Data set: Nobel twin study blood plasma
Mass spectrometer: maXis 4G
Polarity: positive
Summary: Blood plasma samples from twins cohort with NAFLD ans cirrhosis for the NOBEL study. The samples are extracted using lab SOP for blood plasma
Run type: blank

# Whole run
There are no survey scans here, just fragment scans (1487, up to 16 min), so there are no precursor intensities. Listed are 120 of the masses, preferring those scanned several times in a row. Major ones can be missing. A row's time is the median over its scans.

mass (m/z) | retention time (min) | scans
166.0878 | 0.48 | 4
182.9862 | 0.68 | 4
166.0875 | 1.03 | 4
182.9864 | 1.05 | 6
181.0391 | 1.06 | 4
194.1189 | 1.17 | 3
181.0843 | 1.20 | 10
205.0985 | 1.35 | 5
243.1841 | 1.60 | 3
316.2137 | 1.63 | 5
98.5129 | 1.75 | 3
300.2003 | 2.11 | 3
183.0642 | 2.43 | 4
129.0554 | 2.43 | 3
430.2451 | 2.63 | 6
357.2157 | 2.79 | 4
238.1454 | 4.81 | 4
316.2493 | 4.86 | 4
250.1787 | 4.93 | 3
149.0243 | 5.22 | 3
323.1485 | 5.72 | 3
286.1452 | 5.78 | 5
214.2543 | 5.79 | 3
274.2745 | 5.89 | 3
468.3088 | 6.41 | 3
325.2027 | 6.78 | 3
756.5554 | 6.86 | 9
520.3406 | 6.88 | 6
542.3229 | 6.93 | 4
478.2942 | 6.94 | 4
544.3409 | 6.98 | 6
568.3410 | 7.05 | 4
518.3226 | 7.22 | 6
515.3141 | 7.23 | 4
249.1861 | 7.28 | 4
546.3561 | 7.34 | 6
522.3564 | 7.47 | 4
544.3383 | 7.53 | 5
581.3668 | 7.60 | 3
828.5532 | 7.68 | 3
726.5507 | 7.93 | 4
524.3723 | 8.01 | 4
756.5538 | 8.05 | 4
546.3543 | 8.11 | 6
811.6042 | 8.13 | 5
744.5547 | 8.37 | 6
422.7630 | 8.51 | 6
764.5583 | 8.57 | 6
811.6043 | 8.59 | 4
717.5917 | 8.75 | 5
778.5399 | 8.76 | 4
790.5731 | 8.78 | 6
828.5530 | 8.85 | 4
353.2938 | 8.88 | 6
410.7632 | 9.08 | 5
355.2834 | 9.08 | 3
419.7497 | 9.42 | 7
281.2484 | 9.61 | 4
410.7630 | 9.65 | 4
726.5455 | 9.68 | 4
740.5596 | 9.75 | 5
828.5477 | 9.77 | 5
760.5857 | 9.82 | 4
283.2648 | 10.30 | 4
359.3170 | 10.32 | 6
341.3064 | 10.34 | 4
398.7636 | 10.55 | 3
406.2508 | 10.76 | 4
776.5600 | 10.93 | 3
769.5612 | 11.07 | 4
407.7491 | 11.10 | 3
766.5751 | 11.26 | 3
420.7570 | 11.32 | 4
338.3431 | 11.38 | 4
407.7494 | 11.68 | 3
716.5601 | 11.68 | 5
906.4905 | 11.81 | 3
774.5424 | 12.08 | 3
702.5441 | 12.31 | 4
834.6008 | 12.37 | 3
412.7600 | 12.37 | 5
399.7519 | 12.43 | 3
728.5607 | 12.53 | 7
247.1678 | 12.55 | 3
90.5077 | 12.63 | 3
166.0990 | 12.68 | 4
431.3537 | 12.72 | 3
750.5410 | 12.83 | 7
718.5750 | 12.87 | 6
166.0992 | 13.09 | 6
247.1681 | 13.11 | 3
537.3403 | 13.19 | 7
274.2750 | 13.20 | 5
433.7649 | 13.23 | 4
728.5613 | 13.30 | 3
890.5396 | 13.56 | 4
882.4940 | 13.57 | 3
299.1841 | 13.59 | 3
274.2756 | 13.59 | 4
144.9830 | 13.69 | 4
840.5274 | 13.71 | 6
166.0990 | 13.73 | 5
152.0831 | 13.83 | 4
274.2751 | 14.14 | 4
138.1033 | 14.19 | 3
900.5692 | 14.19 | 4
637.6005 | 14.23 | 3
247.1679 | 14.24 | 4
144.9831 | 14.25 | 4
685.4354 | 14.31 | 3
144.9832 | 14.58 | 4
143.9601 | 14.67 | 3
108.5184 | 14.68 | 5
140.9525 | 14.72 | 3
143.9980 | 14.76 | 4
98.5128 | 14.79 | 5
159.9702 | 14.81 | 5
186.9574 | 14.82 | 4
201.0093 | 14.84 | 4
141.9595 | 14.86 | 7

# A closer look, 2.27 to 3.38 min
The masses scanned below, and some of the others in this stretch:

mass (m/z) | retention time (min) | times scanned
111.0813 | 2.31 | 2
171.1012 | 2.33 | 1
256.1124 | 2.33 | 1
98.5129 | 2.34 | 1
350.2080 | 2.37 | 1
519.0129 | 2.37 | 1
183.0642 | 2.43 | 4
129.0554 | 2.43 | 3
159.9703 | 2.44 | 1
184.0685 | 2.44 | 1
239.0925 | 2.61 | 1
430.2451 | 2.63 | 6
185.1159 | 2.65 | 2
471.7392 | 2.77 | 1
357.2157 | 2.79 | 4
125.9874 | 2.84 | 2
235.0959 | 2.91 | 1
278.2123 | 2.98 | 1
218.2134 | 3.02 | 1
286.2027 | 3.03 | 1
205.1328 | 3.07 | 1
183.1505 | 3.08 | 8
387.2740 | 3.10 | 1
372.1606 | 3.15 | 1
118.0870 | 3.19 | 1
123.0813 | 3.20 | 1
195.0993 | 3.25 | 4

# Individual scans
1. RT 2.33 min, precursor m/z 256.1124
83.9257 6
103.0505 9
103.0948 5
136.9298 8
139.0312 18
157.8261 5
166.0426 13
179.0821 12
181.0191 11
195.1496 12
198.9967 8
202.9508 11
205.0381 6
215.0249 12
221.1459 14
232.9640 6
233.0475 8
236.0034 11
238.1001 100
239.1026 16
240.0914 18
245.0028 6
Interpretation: Formula candidates: C11H18N3O2S+ 0.09.

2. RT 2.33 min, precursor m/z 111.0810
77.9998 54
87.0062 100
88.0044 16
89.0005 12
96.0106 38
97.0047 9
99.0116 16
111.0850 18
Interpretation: Tentative composition C7H11O+. This scan alone may not settle the call. Much of the strong signal is not assigned to this ion.

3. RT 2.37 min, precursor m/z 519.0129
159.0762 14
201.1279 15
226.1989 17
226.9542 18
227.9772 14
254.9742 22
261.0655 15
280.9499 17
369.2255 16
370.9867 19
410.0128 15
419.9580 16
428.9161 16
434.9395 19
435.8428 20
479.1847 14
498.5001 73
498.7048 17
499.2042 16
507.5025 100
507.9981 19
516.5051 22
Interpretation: By mass alone: 159.0762 C6H11N2O3+.

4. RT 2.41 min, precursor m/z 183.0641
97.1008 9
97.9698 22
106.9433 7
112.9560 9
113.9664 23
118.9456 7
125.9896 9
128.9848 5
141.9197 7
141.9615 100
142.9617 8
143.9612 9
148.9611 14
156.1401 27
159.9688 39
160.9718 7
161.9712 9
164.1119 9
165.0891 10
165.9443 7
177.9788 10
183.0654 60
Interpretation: Tentative composition C9H11O4+. This scan alone may not settle the call. Much of the strong signal is not assigned to this ion.

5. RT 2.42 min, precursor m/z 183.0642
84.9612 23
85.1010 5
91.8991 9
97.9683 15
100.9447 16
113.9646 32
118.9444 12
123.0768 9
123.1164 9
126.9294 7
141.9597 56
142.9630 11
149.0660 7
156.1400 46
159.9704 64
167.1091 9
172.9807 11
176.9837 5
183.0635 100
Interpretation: No annotation.

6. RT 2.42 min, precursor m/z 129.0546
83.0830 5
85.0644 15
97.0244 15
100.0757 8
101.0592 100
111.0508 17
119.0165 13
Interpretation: Likely formula C6H8O3 ([M+H]+, ion C6H9O3+).
Fragment ions:
  85.0644: C5H9O+ loss of CO2
  101.0592: C5H9O2+ loss of CO
Possible structures for C6H8O3 [M+H]+ (probability):
  35% Furaneol, CC1=C(O)C(=O)C(C)O1
  3% 5-methylperoxypenta-2,4-dienal, COOC=CC=CC=O
  62% other

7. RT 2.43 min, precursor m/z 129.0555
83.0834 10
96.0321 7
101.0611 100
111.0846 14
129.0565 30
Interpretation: The ion is C6H9O3+. This scan alone may not settle the call.

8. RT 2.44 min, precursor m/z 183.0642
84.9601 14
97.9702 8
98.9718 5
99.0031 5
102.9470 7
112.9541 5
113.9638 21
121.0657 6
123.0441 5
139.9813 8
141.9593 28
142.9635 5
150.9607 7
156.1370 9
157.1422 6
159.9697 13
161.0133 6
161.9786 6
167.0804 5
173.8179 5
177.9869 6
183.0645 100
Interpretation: Tentative composition C9H11O4+. This scan alone may not settle the call.

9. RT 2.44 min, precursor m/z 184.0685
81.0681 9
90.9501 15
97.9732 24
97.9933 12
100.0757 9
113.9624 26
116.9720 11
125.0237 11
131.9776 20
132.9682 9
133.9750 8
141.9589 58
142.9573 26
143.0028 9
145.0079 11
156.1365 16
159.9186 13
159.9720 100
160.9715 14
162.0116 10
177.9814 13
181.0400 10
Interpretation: Tentative composition C9H11O4+. What was isolated is the M+1 isotope of that ion.

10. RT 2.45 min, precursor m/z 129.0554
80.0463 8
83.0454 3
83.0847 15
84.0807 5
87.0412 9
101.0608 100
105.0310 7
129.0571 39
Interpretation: The ion is C6H9O3+. This scan alone may not settle the call.

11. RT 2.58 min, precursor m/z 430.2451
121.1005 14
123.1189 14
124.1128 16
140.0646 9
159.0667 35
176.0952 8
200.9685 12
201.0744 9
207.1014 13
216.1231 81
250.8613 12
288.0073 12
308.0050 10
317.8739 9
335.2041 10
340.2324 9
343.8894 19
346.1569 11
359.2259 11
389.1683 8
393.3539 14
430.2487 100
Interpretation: By mass alone: 124.1128 C8H14N+, 121.1005 C9H13+.

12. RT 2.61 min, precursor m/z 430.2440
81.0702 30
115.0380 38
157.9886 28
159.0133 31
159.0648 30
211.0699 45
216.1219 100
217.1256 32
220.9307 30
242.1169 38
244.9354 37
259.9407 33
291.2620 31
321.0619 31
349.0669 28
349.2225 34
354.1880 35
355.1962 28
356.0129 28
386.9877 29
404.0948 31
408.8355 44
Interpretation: By mass alone: 115.0380 C5H7O3+, 81.0702 C6H9+.

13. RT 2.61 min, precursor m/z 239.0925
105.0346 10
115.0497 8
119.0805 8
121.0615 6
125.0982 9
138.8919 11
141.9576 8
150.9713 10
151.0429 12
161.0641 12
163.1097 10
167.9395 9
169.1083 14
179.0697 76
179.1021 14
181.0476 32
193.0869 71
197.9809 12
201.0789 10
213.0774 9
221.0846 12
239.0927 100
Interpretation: The ion is C12H15O5+. This scan alone may not settle the call.

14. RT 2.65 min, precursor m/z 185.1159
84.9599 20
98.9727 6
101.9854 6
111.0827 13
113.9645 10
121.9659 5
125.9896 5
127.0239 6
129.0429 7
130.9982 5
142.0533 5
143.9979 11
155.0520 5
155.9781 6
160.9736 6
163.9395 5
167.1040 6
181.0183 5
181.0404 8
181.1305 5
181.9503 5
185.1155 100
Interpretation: Unassigned.

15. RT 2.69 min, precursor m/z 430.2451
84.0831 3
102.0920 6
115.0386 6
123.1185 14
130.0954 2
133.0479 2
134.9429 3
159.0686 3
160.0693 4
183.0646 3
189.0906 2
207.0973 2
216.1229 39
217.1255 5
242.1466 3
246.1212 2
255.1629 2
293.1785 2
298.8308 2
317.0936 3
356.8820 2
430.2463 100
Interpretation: Tentatively COC(=O)CCC(=O)OCCN1C(C)(C)CC(OC(=O)CCC(=O)OC)CC1(C)C (C21H35NO8, [M+H]+). This scan alone may not settle the call.
Fragment ions:
  102.0920: C5H12NO+
  115.0386: C5H7O3+
  183.0646: C9H11O4+
  189.0906: C12H13O2+
  216.1229: C10H18NO4+
  430.2463: C21H36NO8+ precursor
Possible structures for C21H35NO8 [M+H]+ (probability):
  57% COC(=O)CCC(=O)OCCN1C(C)(C)CC(OC(=O)CCC(=O)OC)CC1(C)C
  43% other

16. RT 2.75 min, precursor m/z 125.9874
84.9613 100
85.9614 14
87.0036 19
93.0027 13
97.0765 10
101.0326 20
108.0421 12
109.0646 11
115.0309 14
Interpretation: Likely inorganic or metal-containing ion. This scan alone may not settle the call.

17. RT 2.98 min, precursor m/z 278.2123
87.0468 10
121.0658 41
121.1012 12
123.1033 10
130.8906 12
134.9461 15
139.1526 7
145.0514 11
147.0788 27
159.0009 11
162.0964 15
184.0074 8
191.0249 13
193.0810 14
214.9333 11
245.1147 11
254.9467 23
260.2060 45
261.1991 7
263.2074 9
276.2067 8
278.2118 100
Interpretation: Likely formula C17H27NO2 ([M+H]+, ion C17H28NO2+). Much of the strong signal is not assigned to this ion.

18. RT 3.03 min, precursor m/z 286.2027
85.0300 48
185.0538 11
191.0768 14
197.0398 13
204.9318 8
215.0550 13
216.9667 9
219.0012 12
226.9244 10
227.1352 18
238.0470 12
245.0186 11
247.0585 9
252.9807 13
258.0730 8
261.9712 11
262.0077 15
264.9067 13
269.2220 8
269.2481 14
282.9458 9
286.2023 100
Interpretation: The ion is C15H28NO4+. This scan alone may not settle the call. Much of the strong signal is not assigned to this ion.

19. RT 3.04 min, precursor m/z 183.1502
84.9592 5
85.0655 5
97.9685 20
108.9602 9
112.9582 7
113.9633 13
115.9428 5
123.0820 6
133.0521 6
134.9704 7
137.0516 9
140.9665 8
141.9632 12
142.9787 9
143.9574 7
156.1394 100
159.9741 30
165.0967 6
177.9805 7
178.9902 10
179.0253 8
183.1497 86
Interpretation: The ion is C10H19N2O+. This scan alone may not settle the call.

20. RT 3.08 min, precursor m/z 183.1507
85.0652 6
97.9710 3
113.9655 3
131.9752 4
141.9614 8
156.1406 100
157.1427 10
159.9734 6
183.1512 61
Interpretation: Neutral losses: HCN to 156.1406. By mass alone: 85.0652 C5H9O+.

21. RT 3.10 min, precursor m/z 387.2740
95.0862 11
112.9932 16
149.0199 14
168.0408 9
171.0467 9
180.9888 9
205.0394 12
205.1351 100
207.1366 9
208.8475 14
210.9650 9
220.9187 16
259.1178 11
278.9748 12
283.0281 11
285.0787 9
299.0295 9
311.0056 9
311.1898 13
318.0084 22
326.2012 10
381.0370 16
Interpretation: The ion is C20H36N4NaO2+. This scan alone may not settle the call.

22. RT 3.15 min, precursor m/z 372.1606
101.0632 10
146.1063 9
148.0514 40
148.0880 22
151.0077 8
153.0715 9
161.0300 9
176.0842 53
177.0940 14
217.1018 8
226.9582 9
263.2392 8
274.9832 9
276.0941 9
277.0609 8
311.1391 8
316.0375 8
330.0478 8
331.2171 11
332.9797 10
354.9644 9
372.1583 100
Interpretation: Tentatively Trazodone, O=c1n(CCCN2CCN(c3cccc(Cl)c3)CC2)nc2ccccn12 (C19H22ClN5O, [M+H]+).

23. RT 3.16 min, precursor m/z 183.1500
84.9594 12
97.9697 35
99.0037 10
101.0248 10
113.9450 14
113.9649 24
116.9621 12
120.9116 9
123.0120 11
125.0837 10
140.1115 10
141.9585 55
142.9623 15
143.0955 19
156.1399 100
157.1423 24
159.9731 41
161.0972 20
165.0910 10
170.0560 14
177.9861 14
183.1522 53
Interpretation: Neutral losses: HCN to 156.1399.

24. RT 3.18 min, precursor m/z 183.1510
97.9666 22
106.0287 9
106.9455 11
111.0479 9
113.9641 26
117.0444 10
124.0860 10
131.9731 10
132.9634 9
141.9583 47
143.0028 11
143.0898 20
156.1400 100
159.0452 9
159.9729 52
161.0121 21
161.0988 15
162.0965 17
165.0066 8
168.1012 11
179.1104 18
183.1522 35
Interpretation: Neutral losses: HCN to 156.1400.

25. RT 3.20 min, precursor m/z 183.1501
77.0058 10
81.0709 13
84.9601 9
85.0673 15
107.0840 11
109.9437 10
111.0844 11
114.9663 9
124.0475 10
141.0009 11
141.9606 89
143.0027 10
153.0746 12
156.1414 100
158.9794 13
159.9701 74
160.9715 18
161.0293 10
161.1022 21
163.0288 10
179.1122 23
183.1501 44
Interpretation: The ion is C10H19N2O+. This scan alone may not settle the call. Much of the strong signal is not assigned to this ion.

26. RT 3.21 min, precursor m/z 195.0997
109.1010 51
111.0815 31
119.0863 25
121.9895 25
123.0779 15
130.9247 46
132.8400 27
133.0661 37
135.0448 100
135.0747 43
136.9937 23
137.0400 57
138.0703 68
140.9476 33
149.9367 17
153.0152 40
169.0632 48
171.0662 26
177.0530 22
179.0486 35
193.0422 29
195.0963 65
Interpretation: Tentative composition C9H16NaO3+. This scan alone may not settle the call. Much of the strong signal is not assigned to this ion.

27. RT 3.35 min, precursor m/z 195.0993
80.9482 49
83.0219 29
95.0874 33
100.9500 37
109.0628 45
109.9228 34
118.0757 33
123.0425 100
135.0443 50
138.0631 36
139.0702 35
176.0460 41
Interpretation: Tentative composition C9H16NaO3+. This scan alone may not settle the call.

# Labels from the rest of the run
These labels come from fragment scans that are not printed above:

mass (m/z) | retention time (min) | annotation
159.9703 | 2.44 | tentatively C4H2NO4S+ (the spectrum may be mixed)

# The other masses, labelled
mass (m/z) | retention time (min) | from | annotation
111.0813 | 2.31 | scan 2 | tentatively C7H11O+ (the spectrum may be mixed)
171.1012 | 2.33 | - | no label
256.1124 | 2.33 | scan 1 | no label
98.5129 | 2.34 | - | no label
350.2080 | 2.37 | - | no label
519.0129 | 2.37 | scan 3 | no label
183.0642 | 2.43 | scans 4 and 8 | tentatively C9H11O4+ (the spectrum may be mixed)
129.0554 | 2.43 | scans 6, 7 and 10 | probably C6H8O3 [M+H]+
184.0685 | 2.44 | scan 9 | perhaps an isotope peak of C9H11O4+
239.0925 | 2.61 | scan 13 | probably C12H15O5+
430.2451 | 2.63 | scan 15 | tentatively COC(=O)CCC(=O)OCCN1C(C)(C)CC(OC(=O)CCC(=O)OC)CC1(C)C, C21H35NO8 [M+H]+, usually a lab contaminant
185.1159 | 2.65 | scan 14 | no label
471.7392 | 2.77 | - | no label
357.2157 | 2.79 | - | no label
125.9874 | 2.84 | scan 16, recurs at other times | probably an inorganic or metal-containing ion (perhaps background, or a peak's tail)
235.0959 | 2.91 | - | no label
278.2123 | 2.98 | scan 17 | probably C17H27NO2 [M+H]+ (the spectrum may be mixed)
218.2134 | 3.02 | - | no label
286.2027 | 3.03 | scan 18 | probably C15H28NO4+ (the spectrum may be mixed)
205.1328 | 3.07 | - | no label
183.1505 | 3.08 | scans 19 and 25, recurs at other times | probably C10H19N2O+ (perhaps background, or a peak's tail)
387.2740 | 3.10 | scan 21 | probably C20H36N4NaO2+
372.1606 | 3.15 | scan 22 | tentatively Trazodone, C19H22ClN5O [M+H]+
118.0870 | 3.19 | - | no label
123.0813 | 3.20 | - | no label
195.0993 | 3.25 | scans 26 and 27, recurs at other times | tentatively C9H16NaO3+ (the spectrum may be mixed) (perhaps background, or a peak's tail)